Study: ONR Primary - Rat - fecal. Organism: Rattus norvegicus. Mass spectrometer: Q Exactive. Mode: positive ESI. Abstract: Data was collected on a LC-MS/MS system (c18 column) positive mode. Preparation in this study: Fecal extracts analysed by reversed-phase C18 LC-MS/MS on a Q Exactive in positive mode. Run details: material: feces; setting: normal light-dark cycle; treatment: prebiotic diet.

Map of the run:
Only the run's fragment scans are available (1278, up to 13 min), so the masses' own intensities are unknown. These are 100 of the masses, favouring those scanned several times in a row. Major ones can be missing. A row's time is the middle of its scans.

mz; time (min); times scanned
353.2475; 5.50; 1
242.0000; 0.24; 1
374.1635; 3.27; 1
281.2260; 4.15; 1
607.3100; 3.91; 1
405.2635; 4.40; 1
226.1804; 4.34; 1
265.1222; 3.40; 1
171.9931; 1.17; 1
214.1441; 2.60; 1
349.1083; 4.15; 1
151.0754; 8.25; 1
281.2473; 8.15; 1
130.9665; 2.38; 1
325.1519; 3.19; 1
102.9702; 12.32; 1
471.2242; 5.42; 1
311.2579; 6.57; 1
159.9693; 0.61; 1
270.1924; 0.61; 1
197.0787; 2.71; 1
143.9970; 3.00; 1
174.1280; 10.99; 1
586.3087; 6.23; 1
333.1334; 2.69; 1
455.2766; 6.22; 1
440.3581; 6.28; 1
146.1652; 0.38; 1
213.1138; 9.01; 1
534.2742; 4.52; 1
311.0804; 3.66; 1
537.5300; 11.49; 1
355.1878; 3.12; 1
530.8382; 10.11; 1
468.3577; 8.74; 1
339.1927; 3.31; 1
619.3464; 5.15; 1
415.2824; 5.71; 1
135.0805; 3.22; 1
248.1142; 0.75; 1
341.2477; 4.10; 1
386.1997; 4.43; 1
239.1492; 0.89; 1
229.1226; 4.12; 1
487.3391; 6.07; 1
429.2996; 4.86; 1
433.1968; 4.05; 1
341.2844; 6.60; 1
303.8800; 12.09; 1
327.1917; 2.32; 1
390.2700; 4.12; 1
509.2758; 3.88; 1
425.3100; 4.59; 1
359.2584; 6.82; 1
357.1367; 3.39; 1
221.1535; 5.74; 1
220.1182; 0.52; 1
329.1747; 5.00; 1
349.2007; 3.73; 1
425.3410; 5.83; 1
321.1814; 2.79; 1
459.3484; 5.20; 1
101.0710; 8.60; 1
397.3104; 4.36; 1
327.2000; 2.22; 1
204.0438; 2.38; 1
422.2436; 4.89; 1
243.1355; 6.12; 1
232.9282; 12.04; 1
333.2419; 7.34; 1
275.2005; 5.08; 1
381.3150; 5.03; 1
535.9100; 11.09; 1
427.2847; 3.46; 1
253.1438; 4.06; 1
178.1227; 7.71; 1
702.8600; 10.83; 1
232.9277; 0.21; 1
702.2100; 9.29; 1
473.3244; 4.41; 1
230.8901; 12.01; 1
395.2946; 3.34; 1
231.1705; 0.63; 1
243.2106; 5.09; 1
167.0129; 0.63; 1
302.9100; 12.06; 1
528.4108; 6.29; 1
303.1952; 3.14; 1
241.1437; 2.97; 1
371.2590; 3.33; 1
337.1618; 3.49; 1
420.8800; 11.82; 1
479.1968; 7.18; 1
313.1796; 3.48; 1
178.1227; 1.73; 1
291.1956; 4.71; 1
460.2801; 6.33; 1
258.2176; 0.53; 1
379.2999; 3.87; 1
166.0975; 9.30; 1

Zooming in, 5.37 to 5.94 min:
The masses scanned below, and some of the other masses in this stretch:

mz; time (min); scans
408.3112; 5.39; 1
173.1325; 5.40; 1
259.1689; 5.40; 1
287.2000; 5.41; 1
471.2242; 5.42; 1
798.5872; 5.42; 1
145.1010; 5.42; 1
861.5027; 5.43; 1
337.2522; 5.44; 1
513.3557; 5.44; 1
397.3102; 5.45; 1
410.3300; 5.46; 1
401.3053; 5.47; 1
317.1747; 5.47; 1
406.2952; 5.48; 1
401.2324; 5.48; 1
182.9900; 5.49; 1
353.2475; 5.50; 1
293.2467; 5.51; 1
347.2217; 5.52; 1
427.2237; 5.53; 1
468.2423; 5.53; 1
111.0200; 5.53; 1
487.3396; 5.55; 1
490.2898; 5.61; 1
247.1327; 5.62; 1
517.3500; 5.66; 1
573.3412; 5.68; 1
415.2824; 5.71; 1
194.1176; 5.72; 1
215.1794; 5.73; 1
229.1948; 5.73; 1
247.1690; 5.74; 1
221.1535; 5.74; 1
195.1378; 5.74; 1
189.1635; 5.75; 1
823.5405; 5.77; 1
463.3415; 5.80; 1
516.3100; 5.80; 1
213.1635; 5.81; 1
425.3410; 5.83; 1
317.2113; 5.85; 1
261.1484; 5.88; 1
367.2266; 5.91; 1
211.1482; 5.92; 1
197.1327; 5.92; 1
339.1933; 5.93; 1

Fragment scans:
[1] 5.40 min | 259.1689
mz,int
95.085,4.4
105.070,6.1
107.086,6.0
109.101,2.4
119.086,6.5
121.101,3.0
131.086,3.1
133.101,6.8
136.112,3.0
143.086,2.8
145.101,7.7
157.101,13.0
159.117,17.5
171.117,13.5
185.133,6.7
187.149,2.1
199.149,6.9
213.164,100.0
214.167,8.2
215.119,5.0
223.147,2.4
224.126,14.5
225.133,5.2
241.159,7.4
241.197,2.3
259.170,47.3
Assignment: The ion is C17H23O2+.
Structure candidates for C17H22O2 [M+H]+, most likely first: C=C1CCC2C(OC(=O)C23CC3C)C2C(=C)CCC12 (0.10); something else (0.90)
Peak formulas, by exact mass: 259.170: precursor; 241.159: C17H21O+ loss of H2O; 213.164: C16H21+ loss of CH2O2; 199.149: C15H19+ loss of C2H4O2; 185.133: C14H17+ loss of C3H6O2; 171.117: C13H15+ loss of C4H8O2; 159.117: C12H15+ loss of C5H8O2; 157.101: C12H13+ loss of C5H10O2; 145.101: C11H13+ loss of C6H10O2; 133.101: C10H13+ loss of C7H10O2; 119.086: C9H11+ loss of C8H12O2; 107.086: C8H11+ loss of C9H12O2; 105.070: C8H9+ loss of C9H14O2; 95.085: C7H11+ loss of C10H12O2

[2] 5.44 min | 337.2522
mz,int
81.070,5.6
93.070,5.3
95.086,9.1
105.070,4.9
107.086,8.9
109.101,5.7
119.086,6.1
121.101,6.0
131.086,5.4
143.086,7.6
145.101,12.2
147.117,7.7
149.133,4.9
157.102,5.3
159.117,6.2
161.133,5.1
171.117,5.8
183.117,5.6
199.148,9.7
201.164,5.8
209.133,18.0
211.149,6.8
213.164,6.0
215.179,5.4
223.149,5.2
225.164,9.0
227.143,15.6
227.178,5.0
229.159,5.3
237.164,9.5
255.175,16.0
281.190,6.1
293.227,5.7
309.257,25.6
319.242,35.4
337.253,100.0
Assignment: The ion is C24H33O+.
Peak formulas, by exact mass: 337.253: precursor; 319.242: C24H31+ loss of H2O; 309.257: C23H33+ loss of CO; 293.227: C22H29+ loss of C2H4O; 281.190: C20H25O+ loss of C4H8; 255.175: C18H23O+ loss of C6H10; 237.164: C18H21+ loss of C6H12O; 229.159: C16H21O+ loss of C8H12; 227.143: C16H19O+ loss of C8H14; 225.164: C17H21+ loss of C7H12O; 223.149: C17H19+ loss of C7H14O; 215.179: C16H23+ loss of C8H10O; 213.164: C16H21+ loss of C8H12O; 211.149: C16H19+ loss of C8H14O; 209.133: C16H17+ loss of C8H16O; 201.164: C15H21+ loss of C9H12O; 199.148: C15H19+ loss of C9H14O; 183.117: C14H15+ loss of C10H18O; 171.117: C13H15+ loss of C11H18O; 161.133: C12H17+ loss of C12H16O; 159.117: C12H15+ loss of C12H18O; 157.102: C12H13+ loss of C12H20O; 149.133: C11H17+ loss of C13H16O; 147.117: C11H15+ loss of C13H18O; 145.101: C11H13+ loss of C13H20O; 143.086: C11H11+ loss of C13H22O; 131.086: C10H11+; 121.101: C9H13+; 119.086: C9H11+; 109.101: C8H13+; 107.086: C8H11+; 105.070: C8H9+; 95.086: C7H11+; 93.070: C7H9+; 81.070: C6H9+

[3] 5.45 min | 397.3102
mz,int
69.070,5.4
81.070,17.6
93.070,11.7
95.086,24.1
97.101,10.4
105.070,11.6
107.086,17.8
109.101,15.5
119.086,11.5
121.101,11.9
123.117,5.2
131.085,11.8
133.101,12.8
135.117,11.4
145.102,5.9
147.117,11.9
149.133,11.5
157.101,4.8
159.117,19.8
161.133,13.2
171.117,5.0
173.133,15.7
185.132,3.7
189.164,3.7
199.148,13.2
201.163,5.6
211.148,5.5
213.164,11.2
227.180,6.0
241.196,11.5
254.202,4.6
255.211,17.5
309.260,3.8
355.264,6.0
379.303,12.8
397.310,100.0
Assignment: The ion is C27H41O2+. Class: Steroids and steroid derivatives.
Structure candidates, most likely first: 3beta,7alpha-Dihydroxy-5-cholestenoate, CC(CCCC(C)C1CCC2C3C(O)C=C4CC(O)CCC4(C)C3CCC12C)C(=O)O as [M+H-2H2O]+ (0.22); CC(CCCC(C)C1CCC2C3C=CC4=CC(O)CCC4(C)C3CCC12C)C(=O)O as [M+H-H2O]+ (0.04); 3beta,4beta-dihydroxycholest-5-en-26-oate, CC(CCCC(C)C1CCC2C3CC=C4C(O)C(O)CCC4(C)C3CCC12C)C(=O)O as [M+H-2H2O]+ (0.04); something else (0.70)
Peak formulas, by exact mass: 397.310: precursor; 355.264: C24H35O2+ loss of C3H6; 255.211: C19H27+ loss of C8H14O2; 241.196: C18H25+ loss of C9H16O2; 227.180: C17H23+ loss of C10H18O2; 213.164: C16H21+ loss of C11H20O2; 211.148: C16H19+ loss of C11H22O2; 201.163: C15H21+ loss of C12H20O2; 199.148: C15H19+ loss of C12H22O2; 189.164: C14H21+; 185.132: C14H17+; 173.133: C13H17+; 171.117: C13H15+; 161.133: C12H17+; 159.117: C12H15+; 157.101: C12H13+; 149.133: C11H17+; 147.117: C11H15+; 145.102: C11H13+; 135.117: C10H15+; 133.101: C10H13+; 131.085: C10H11+; 123.117: C9H15+; 121.101: C9H13+; 119.086: C9H11+; 109.101: C8H13+; 107.086: C8H11+; 105.070: C8H9+; 97.101: C7H13+; 95.086: C7H11+; 93.070: C7H9+; 81.070: C6H9+; 69.070: C5H9+

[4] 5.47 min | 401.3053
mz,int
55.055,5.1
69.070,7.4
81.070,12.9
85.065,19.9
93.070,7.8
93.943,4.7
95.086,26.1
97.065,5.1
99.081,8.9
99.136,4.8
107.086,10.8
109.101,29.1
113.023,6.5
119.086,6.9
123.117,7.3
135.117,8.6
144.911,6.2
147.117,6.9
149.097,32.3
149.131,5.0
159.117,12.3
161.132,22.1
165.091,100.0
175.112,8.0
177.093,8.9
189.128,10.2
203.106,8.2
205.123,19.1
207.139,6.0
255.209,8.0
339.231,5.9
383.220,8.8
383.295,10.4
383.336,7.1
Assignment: The ion is C26H41O3+.
Peak formulas, by exact mass: 383.295: C26H39O2+ loss of H2O; 205.123: C13H17O2+ loss of C13H24O; 203.106: C13H15O2+ loss of C13H26O; 189.128: C13H17O+; 175.112: C12H15O+; 165.091: C10H13O2+; 161.132: C12H17+; 159.117: C12H15+; 149.097: C10H13O+; 147.117: C11H15+; 135.117: C10H15+; 123.117: C9H15+; 119.086: C9H11+; 113.023: C5H5O3+; 109.101: C8H13+; 107.086: C8H11+; 99.081: C6H11O+; 97.065: C6H9O+; 95.086: C7H11+; 93.070: C7H9+; 85.065: C5H9O+; 81.070: C6H9+; 69.070: C5H9+; 55.055: C4H7+

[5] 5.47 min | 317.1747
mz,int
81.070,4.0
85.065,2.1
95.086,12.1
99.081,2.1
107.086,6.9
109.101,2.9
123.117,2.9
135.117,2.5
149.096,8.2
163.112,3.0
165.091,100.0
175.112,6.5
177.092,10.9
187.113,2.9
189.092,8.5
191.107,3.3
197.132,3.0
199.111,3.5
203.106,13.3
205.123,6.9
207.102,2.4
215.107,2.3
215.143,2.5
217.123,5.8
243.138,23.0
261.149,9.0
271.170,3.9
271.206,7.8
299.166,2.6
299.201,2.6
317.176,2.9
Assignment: The ion is C19H25O4+. Class: Benzopyrans.
Structure candidates for C19H24O4 [M+H]+, most likely first: CC(=CC=CC1(C)CCc2c(C)c(O)c(C)c(C)c2O1)C(=O)O (in silico) (0.14); something else (0.86)
Peak formulas, by exact mass: 317.176: precursor; 261.149: C16H21O3+ loss of C3H4O; 243.138: C16H19O2+ loss of C3H6O2; 217.123: C14H17O2+ loss of C5H8O2; 205.123: C13H17O2+ loss of C6H8O2; 203.106: C13H15O2+ loss of C6H10O2; 189.092: C12H13O2+ loss of C7H12O2; 177.092: C11H13O2+ loss of C8H12O2; 175.112: C12H15O+ loss of C7H10O3; 165.091: C10H13O2+ loss of C9H12O2; 149.096: C10H13O+ loss of C9H12O3; 107.086: C8H11+; 95.086: C7H11+; 81.070: C6H9+

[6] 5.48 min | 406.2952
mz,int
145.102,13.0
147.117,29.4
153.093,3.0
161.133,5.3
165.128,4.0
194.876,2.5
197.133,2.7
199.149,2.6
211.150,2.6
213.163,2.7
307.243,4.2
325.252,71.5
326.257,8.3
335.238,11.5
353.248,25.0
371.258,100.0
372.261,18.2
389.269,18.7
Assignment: The ion is C24H40NO4+. Class: Steroids and steroid derivatives.
Peak formulas, by exact mass: 389.269: C24H37O4+ loss of NH3; 371.258: C24H35O3+ loss of H2O + NH3; 353.248: C24H33O2+ loss of 2 H2O + NH3; 335.238: C24H31O+; 325.252: C23H33O+; 307.243: C23H31+; 165.128: C11H17O+; 161.133: C12H17+; 147.117: C11H15+; 145.102: C11H13+

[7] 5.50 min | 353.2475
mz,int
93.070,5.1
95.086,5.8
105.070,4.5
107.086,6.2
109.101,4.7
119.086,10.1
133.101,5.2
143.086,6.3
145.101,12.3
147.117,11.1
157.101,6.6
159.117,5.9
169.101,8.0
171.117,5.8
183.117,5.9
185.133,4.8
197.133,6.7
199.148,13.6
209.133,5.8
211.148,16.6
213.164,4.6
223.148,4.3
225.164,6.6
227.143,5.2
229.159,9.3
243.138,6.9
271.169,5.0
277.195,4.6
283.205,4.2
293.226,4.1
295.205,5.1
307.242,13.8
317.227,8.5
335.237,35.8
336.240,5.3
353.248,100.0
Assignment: The ion is C24H33O2+. Class: Steroids and steroid derivatives.
Peak formulas, by exact mass: 353.248: precursor; 335.237: C24H31O+ loss of H2O; 317.227: C24H29+ loss of 2 H2O; 307.242: C23H31+ loss of CH2O2; 295.205: C21H27O+ loss of C3H6O; 293.226: C22H29+ loss of C2H4O2; 283.205: C20H27O+ loss of C4H6O; 277.195: C21H25+ loss of C3H8O2; 271.169: C18H23O2+ loss of C6H10; 243.138: C16H19O2+ loss of C8H14; 229.159: C16H21O+ loss of C8H12O; 227.143: C16H19O+ loss of C8H14O; 225.164: C17H21+ loss of C7H12O2; 223.148: C17H19+ loss of C7H14O2; 213.164: C16H21+ loss of C8H12O2; 211.148: C16H19+ loss of C8H14O2; 209.133: C16H17+ loss of C8H16O2; 199.148: C15H19+ loss of C9H14O2; 197.133: C15H17+ loss of C9H16O2; 185.133: C14H17+ loss of C10H16O2; 183.117: C14H15+ loss of C10H18O2; 171.117: C13H15+ loss of C11H18O2; 169.101: C13H13+ loss of C11H20O2; 159.117: C12H15+ loss of C12H18O2; 157.101: C12H13+ loss of C12H20O2; 147.117: C11H15+; 145.101: C11H13+; 143.086: C11H11+; 133.101: C10H13+; 119.086: C9H11+; 109.101: C8H13+; 107.086: C8H11+; 105.070: C8H9+; 95.086: C7H11+; 93.070: C7H9+

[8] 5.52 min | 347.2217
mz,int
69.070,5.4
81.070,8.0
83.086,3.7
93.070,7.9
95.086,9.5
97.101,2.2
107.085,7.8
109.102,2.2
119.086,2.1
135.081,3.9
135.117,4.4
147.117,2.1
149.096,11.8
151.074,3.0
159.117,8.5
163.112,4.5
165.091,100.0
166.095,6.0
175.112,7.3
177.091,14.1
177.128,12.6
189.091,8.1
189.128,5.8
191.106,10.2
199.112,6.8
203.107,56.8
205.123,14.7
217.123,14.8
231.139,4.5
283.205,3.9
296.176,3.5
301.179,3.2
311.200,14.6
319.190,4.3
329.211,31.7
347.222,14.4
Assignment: Ion C21H31O4+, likely [M+H]+ of C21H30O4; structure open.
Structure candidates for C21H30O4 [M+H]+, most likely first: Cc1c(C)c2c(c(C)c1O)C=CC(C)(CCCC(C)CCC(=O)O)O2 (in silico) (0.13); something else (0.87)
Peak formulas, by exact mass: 347.222: precursor; 329.211: C21H29O3+ loss of H2O; 319.190: C19H27O4+ loss of C2H4; 311.200: C21H27O2+ loss of 2 H2O; 231.139: C15H19O2+ loss of C6H12O2; 217.123: C14H17O2+ loss of C7H14O2; 205.123: C13H17O2+ loss of C8H14O2; 203.107: C13H15O2+ loss of C8H16O2; 199.112: C14H15O+ loss of C7H16O3; 191.106: C12H15O2+ loss of C9H16O2; 189.128: C13H17O+ loss of C8H14O3; 189.091: C12H13O2+ loss of C9H18O2; 177.128: C12H17O+ loss of C9H14O3; 177.091: C11H13O2+ loss of C10H18O2; 175.112: C12H15O+ loss of C9H16O3; 165.091: C10H13O2+ loss of C11H18O2; 163.112: C11H15O+ loss of C10H16O3; 159.117: C12H15+ loss of C9H16O4; 149.096: C10H13O+ loss of C11H18O3; 135.117: C10H15+; 107.085: C8H11+; 95.086: C7H11+; 93.070: C7H9+; 81.070: C6H9+; 69.070: C5H9+

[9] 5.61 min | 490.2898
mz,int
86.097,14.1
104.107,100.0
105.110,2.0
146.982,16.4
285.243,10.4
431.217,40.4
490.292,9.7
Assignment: C22H46NO7P, seen as [M+Na]+: LPC 14:0.
Peak formulas, by exact mass: 490.292: precursor; 431.217: C19H37NaO7P+ loss of C3H9N; 285.243: C17H33O3+; 146.982: C2H5NaO4P+; 104.107: C5H14NO+; 86.097: C5H12N+

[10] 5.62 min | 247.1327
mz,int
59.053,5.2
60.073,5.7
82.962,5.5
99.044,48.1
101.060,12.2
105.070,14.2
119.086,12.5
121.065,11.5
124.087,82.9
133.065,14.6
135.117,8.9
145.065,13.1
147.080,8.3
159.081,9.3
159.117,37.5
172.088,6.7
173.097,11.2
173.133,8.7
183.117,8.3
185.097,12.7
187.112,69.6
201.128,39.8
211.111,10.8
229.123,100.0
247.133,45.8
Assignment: The ion is C15H19O3+.
Peak formulas, by exact mass: 247.133: precursor; 229.123: C15H17O2+ loss of H2O; 211.111: C15H15O+ loss of 2 H2O; 201.128: C14H17O+ loss of CH2O2; 187.112: C13H15O+ loss of C2H4O2; 185.097: C13H13O+ loss of C2H6O2; 183.117: C14H15+ loss of CH2O2 + H2O; 173.133: C13H17+ loss of C2H2O3; 173.097: C12H13O+ loss of C3H6O2; 159.117: C12H15+ loss of C3H4O3; 159.081: C11H11O+ loss of C4H8O2; 147.080: C10H11O+ loss of C5H8O2; 145.065: C10H9O+ loss of C5H10O2; 135.117: C10H15+ loss of C5H4O3; 133.065: C9H9O+ loss of C6H10O2; 121.065: C8H9O+ loss of C7H10O2; 119.086: C9H11+ loss of C6H8O3; 105.070: C8H9+ loss of C7H10O3; 101.060: C5H9O2+ loss of C10H10O; 99.044: C5H7O2+ loss of C10H12O

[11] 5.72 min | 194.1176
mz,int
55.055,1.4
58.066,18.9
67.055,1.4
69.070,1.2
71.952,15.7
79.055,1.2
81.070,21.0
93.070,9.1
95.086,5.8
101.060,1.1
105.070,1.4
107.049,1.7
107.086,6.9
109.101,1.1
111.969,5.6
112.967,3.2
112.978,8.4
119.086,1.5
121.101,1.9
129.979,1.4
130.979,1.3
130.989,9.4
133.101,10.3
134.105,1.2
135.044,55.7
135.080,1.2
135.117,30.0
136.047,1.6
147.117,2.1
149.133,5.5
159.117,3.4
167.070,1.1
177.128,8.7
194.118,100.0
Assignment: The ion is C11H16NO2+.
Peak formulas, by exact mass: 194.118: precursor; 135.117: C10H15+ loss of CHNO2; 135.044: C8H7O2+ loss of C3H9N; 133.101: C10H13+ loss of CH3NO2; 107.086: C8H11+ loss of C3H5NO2; 95.086: C7H11+ loss of C4H5NO2; 93.070: C7H9+ loss of C4H7NO2; 81.070: C6H9+ loss of C5H7NO2; 58.066: C3H8N+ loss of C8H8O2

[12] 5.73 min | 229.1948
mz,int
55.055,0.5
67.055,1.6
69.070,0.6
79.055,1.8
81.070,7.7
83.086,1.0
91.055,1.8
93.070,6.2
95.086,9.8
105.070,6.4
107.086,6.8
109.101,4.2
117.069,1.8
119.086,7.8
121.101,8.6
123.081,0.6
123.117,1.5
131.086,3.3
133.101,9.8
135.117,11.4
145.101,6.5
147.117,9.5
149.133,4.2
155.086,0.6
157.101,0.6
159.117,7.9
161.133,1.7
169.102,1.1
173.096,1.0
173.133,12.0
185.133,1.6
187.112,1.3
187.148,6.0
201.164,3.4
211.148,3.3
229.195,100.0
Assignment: The ion is C17H25+.
Peak formulas, by exact mass: 229.195: precursor; 201.164: C15H21+ loss of C2H4; 187.148: C14H19+ loss of C3H6; 185.133: C14H17+ loss of C3H8; 173.133: C13H17+ loss of C4H8; 161.133: C12H17+ loss of C5H8; 159.117: C12H15+ loss of C5H10; 157.101: C12H13+ loss of C5H12; 149.133: C11H17+ loss of C6H8; 147.117: C11H15+ loss of C6H10; 145.101: C11H13+ loss of C6H12; 135.117: C10H15+ loss of C7H10; 133.101: C10H13+ loss of C7H12; 131.086: C10H11+ loss of C7H14; 123.117: C9H15+ loss of C8H10; 121.101: C9H13+ loss of C8H12; 119.086: C9H11+ loss of C8H14; 117.069: C9H9+ loss of C8H16; 109.101: C8H13+ loss of C9H12; 107.086: C8H11+ loss of C9H14; 105.070: C8H9+ loss of C9H16; 95.086: C7H11+ loss of C10H14; 93.070: C7H9+ loss of C10H16; 91.055: C7H7+ loss of C10H18; 83.086: C6H11+ loss of C11H14; 81.070: C6H9+ loss of C11H16; 79.055: C6H7+ loss of C11H18; 69.070: C5H9+ loss of C12H16; 67.055: C5H7+ loss of C12H18; 55.055: C4H7+ loss of C13H18

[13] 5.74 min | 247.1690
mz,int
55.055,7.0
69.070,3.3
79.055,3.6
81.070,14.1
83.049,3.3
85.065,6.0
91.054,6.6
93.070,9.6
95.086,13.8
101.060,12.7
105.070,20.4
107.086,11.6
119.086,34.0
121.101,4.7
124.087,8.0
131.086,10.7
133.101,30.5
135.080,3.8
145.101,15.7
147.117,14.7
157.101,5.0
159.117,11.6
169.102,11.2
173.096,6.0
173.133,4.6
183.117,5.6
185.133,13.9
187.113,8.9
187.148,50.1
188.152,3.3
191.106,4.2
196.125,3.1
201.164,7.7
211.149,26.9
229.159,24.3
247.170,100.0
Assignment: The ion is C16H23O2+.
Peak formulas, by exact mass: 247.170: precursor; 229.159: C16H21O+ loss of H2O; 211.149: C16H19+ loss of 2 H2O; 201.164: C15H21+ loss of CH2O2; 191.106: C12H15O2+ loss of C4H8; 187.148: C14H19+ loss of C2H4O2; 187.113: C13H15O+ loss of C3H8O; 185.133: C14H17+ loss of C2H6O2; 183.117: C14H15+; 173.133: C13H17+ loss of C3H6O2; 173.096: C12H13O+ loss of C4H10O; 169.102: C13H13+; 159.117: C12H15+ loss of C4H8O2; 157.101: C12H13+ loss of C4H10O2; 147.117: C11H15+ loss of C5H8O2; 145.101: C11H13+ loss of C5H10O2; 135.080: C9H11O+ loss of C7H12O; 133.101: C10H13+ loss of C6H10O2; 131.086: C10H11+ loss of C6H12O2; 121.101: C9H13+ loss of C7H10O2; 119.086: C9H11+ loss of C7H12O2; 107.086: C8H11+ loss of C8H12O2; 105.070: C8H9+ loss of C8H14O2; 101.060: C5H9O2+ loss of C11H14; 95.086: C7H11+ loss of C9H12O2; 93.070: C7H9+ loss of C9H14O2; 91.054: C7H7+ loss of C9H16O2; 85.065: C5H9O+ loss of C11H14O; 83.049: C5H7O+ loss of C11H16O; 81.070: C6H9+ loss of C10H14O2; 79.055: C6H7+ loss of C10H16O2; 69.070: C5H9+ loss of C11H14O2; 55.055: C4H7+ loss of C12H16O2

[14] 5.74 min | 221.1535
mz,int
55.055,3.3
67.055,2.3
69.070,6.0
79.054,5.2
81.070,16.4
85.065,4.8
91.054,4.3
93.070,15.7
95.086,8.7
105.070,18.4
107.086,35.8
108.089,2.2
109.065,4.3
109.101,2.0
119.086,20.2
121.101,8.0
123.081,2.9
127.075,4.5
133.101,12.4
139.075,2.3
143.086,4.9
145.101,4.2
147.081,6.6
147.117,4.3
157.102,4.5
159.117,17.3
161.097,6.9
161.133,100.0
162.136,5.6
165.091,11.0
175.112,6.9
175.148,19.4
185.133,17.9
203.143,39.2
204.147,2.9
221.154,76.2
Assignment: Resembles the [M+H-H2O]+ spectrum of Walleminone (C=C1CC(O)C(O)C(C)C(=O)CC2C1CC2(C)C, m/z 235.1693); the precursor differs by -CH2. That gives C14H21O2+. The formula is firmer than the structure.
Peak formulas, by exact mass: 221.154: precursor; 203.143: C14H19O+ loss of H2O; 185.133: C14H17+ loss of 2 H2O; 175.148: C13H19+ loss of CH2O2; 175.112: C12H15O+ loss of C2H6O; 165.091: C10H13O2+ loss of C4H8; 161.133: C12H17+ loss of C2H4O2; 161.097: C11H13O+ loss of C3H8O; 159.117: C12H15+ loss of C2H6O2; 157.102: C12H13+; 147.117: C11H15+ loss of C3H6O2; 147.081: C10H11O+ loss of C4H10O; 145.101: C11H13+ loss of C3H8O2; 143.086: C11H11+; 133.101: C10H13+ loss of C4H8O2; 127.075: C7H11O2+ loss of C7H10; 123.081: C8H11O+ loss of C6H10O; 121.101: C9H13+ loss of C5H8O2; 119.086: C9H11+ loss of C5H10O2; 109.101: C8H13+ loss of C6H8O2; 109.065: C7H9O+ loss of C7H12O; 107.086: C8H11+ loss of C6H10O2; 105.070: C8H9+ loss of C6H12O2; 95.086: C7H11+ loss of C7H10O2; 93.070: C7H9+ loss of C7H12O2; 91.054: C7H7+ loss of C7H14O2; 81.070: C6H9+ loss of C8H12O2; 79.054: C6H7+ loss of C8H14O2; 69.070: C5H9+ loss of C9H12O2; 67.055: C5H7+ loss of C9H14O2; 55.055: C4H7+ loss of C10H14O2

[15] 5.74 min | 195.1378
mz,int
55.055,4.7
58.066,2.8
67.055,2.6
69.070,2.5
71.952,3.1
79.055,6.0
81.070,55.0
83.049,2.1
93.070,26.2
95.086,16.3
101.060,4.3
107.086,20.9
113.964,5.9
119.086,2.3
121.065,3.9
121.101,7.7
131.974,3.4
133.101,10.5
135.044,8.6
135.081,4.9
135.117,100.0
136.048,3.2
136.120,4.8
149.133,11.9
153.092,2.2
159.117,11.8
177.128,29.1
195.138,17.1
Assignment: The ion is C12H19O2+. Class: Lactones.
Peak formulas, by exact mass: 195.138: precursor; 177.128: C12H17O+ loss of H2O; 159.117: C12H15+ loss of 2 H2O; 149.133: C11H17+ loss of CH2O2; 135.117: C10H15+ loss of C2H4O2; 135.081: C9H11O+ loss of C3H8O; 133.101: C10H13+ loss of C2H6O2; 121.101: C9H13+ loss of C3H6O2; 107.086: C8H11+ loss of C4H8O2; 101.060: C5H9O2+ loss of C7H10; 95.086: C7H11+ loss of C5H8O2; 93.070: C7H9+ loss of C5H10O2; 81.070: C6H9+ loss of C6H10O2; 79.055: C6H7+ loss of C6H12O2; 55.055: C4H7+ loss of C8H12O2

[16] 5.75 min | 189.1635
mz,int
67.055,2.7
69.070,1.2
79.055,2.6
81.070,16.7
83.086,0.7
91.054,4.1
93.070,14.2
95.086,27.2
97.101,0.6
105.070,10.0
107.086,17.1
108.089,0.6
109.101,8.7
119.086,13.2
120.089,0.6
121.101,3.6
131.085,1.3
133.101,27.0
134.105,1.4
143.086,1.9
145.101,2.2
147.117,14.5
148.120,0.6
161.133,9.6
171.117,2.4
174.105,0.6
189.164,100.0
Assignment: The ion is C14H21+.
Peak formulas, by exact mass: 189.164: precursor; 161.133: C12H17+ loss of C2H4; 147.117: C11H15+ loss of C3H6; 145.101: C11H13+ loss of C3H8; 133.101: C10H13+ loss of C4H8; 131.085: C10H11+ loss of C4H10; 121.101: C9H13+ loss of C5H8; 119.086: C9H11+ loss of C5H10; 109.101: C8H13+ loss of C6H8; 107.086: C8H11+ loss of C6H10; 105.070: C8H9+ loss of C6H12; 95.086: C7H11+ loss of C7H10; 93.070: C7H9+ loss of C7H12; 91.054: C7H7+ loss of C7H14; 81.070: C6H9+ loss of C8H12; 79.055: C6H7+ loss of C8H14; 69.070: C5H9+ loss of C9H12; 67.055: C5H7+ loss of C9H14

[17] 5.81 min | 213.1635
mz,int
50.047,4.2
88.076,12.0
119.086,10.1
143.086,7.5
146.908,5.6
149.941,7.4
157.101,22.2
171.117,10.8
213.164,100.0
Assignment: The ion is C16H21+.
Structure candidates for C16H22O [M+H-H2O]+, most likely first: 1,1,4a-trimethyl-3,4,9,9a-tetrahydro-2H-fluoren-9-ol, CC1(C)CCCC2(C)c3ccccc3C(O)C12 (0.06); 1,4a-dimethyl-2,3,4,9,10,10a-hexahydrophenanthren-1-ol, CC1(O)CCCC2(C)c3ccccc3CCC12 (0.06); 2,4a-dimethyl-1,3,4,9,10,10a-hexahydrophenanthren-2-ol, CC1(O)CCC2(C)c3ccccc3CCC2C1 (0.05); something else (0.83)
Peak formulas, by exact mass: 213.164: precursor; 171.117: C13H15+ loss of C3H6; 157.101: C12H13+ loss of C4H8; 143.086: C11H11+ loss of C5H10; 119.086: C9H11+ loss of C7H10

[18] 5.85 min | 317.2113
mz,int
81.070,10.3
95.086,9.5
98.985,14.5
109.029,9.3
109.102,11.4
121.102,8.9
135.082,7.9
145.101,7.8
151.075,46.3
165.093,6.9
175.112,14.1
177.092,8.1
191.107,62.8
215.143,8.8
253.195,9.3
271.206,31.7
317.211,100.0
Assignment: The ion is C20H29O3+.
Peak formulas, by exact mass: 317.211: precursor; 271.206: C19H27O+ loss of CH2O2; 253.195: C19H25+ loss of CH2O2 + H2O; 215.143: C15H19O+ loss of C5H10O2; 191.107: C12H15O2+ loss of C8H14O; 175.112: C12H15O+ loss of C8H14O2; 151.075: C9H11O2+ loss of C11H18O; 145.101: C11H13+ loss of C9H16O3; 121.102: C9H13+ loss of C11H16O3; 109.102: C8H13+; 109.029: C6H5O2+; 95.086: C7H11+; 81.070: C6H9+

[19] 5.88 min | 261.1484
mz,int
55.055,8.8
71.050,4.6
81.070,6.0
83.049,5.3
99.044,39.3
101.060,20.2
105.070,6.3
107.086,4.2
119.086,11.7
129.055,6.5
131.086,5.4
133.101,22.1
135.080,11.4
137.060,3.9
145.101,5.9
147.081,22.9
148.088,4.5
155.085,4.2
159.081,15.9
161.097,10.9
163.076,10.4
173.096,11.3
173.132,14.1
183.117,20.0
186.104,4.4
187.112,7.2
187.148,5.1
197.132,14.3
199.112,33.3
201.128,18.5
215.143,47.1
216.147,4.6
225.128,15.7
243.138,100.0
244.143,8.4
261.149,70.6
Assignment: Ion C16H21O3+, likely [M+H]+ of C16H20O3; structure open.
Structure candidates, most likely first: CC(O)C=CC1C=CC(=O)C1=CCCCCCC(=O)O as [M+H-H2O]+ (0.05); CC=CCC1C=CC(=O)C1=CCC1CCCC(=O)O1 as [M+H]+ (0.05); something else (0.90)
Peak formulas, by exact mass: 261.149: precursor; 243.138: C16H19O2+ loss of H2O; 225.128: C16H17O+ loss of 2 H2O; 215.143: C15H19O+ loss of CH2O2; 201.128: C14H17O+ loss of C2H4O2; 199.112: C14H15O+ loss of C2H6O2; 197.132: C15H17+ loss of CH2O2 + H2O; 187.148: C14H19+ loss of C2H2O3; 187.112: C13H15O+ loss of C3H6O2; 183.117: C14H15+ loss of C2H6O3; 173.132: C13H17+ loss of C3H4O3; 173.096: C12H13O+ loss of C4H8O2; 163.076: C10H11O2+ loss of C6H10O; 161.097: C11H13O+ loss of C5H8O2; 159.081: C11H11O+ loss of C5H10O2; 155.085: C12H11+ loss of C4H10O3; 147.081: C10H11O+ loss of C6H10O2; 145.101: C11H13+ loss of C5H8O3; 135.080: C9H11O+ loss of C7H10O2; 133.101: C10H13+ loss of C6H8O3; 131.086: C10H11+ loss of C6H10O3; 129.055: C6H9O3+ loss of C10H12; 119.086: C9H11+ loss of C7H10O3; 107.086: C8H11+ loss of C8H10O3; 105.070: C8H9+ loss of C8H12O3; 101.060: C5H9O2+ loss of C11H12O; 99.044: C5H7O2+ loss of C11H14O; 83.049: C5H7O+ loss of C11H14O2; 81.070: C6H9+ loss of C10H12O3; 71.050: C4H7O+ loss of C12H14O2; 55.055: C4H7+

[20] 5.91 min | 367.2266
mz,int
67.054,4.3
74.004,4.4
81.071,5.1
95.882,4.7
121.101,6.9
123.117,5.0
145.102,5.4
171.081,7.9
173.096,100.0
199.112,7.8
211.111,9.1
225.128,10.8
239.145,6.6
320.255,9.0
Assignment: The ion is C24H31O3+. Class: Steroids and steroid derivatives.
Peak formulas, by exact mass: 239.145: C17H19O+ loss of C7H12O2; 225.128: C16H17O+ loss of C8H14O2; 211.111: C15H15O+ loss of C9H16O2; 199.112: C14H15O+ loss of C10H16O2; 173.096: C12H13O+ loss of C12H18O2; 171.081: C12H11O+ loss of C12H20O2; 145.102: C11H13+; 123.117: C9H15+; 121.101: C9H13+; 81.071: C6H9+; 67.054: C5H7+

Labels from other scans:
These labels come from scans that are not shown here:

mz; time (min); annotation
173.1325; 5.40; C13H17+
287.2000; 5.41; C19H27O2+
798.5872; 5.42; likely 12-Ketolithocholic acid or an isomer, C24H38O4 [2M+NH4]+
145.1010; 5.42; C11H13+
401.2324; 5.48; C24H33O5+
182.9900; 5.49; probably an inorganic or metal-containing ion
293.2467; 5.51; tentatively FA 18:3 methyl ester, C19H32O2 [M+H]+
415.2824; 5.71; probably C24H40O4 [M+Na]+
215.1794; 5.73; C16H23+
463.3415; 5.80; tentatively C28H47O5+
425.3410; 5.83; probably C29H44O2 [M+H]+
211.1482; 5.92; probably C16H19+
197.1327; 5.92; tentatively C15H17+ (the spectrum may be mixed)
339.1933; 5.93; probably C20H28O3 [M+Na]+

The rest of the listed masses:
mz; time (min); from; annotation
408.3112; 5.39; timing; probably [M+NH4]+ of the molecule that gives 798.5872 (likely 12-Ketolithocholic acid or an isomer)
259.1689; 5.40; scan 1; C17H23O2+
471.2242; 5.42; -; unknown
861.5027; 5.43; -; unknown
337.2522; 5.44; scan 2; C24H33O+
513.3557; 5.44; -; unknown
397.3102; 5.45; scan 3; C27H41O2+
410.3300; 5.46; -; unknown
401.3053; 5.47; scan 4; C26H41O3+
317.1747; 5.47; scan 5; C19H25O4+
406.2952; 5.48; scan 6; C24H40NO4+
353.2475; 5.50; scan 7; C24H33O2+
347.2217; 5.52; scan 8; probably C21H30O4 [M+H]+
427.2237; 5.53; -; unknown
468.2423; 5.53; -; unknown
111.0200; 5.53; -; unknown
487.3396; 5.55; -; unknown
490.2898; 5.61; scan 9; putatively LPC 14:0, C22H46NO7P [M+Na]+
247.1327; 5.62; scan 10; C15H19O3+
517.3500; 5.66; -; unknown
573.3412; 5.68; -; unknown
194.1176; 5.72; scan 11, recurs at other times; C11H16NO2+ (perhaps background, or a peak's tail)
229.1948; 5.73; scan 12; C17H25+
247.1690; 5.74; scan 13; C16H23O2+
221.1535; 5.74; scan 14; C14H21O2+
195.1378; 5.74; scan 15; C12H19O2+
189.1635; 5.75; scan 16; C14H21+
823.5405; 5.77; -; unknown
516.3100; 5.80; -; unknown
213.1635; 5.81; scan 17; C16H21+
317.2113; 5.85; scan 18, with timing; probably [M+H]+ of the molecule that gives 339.1933 (C20H28O3)
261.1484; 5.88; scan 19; probably C16H20O3 [M+H]+
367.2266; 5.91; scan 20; C24H31O3+

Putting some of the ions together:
- At 5.42 min, 2 masses probably come from one molecule, likely 12-Ketolithocholic acid or an isomer (C24H38O4): 798.5872 [2M+NH4]+ and 408.3112 [M+NH4]+.
- At 5.93 min, 2 masses probably come from one molecule, C20H28O3: 339.1933 [M+Na]+ and 317.2113 [M+H]+.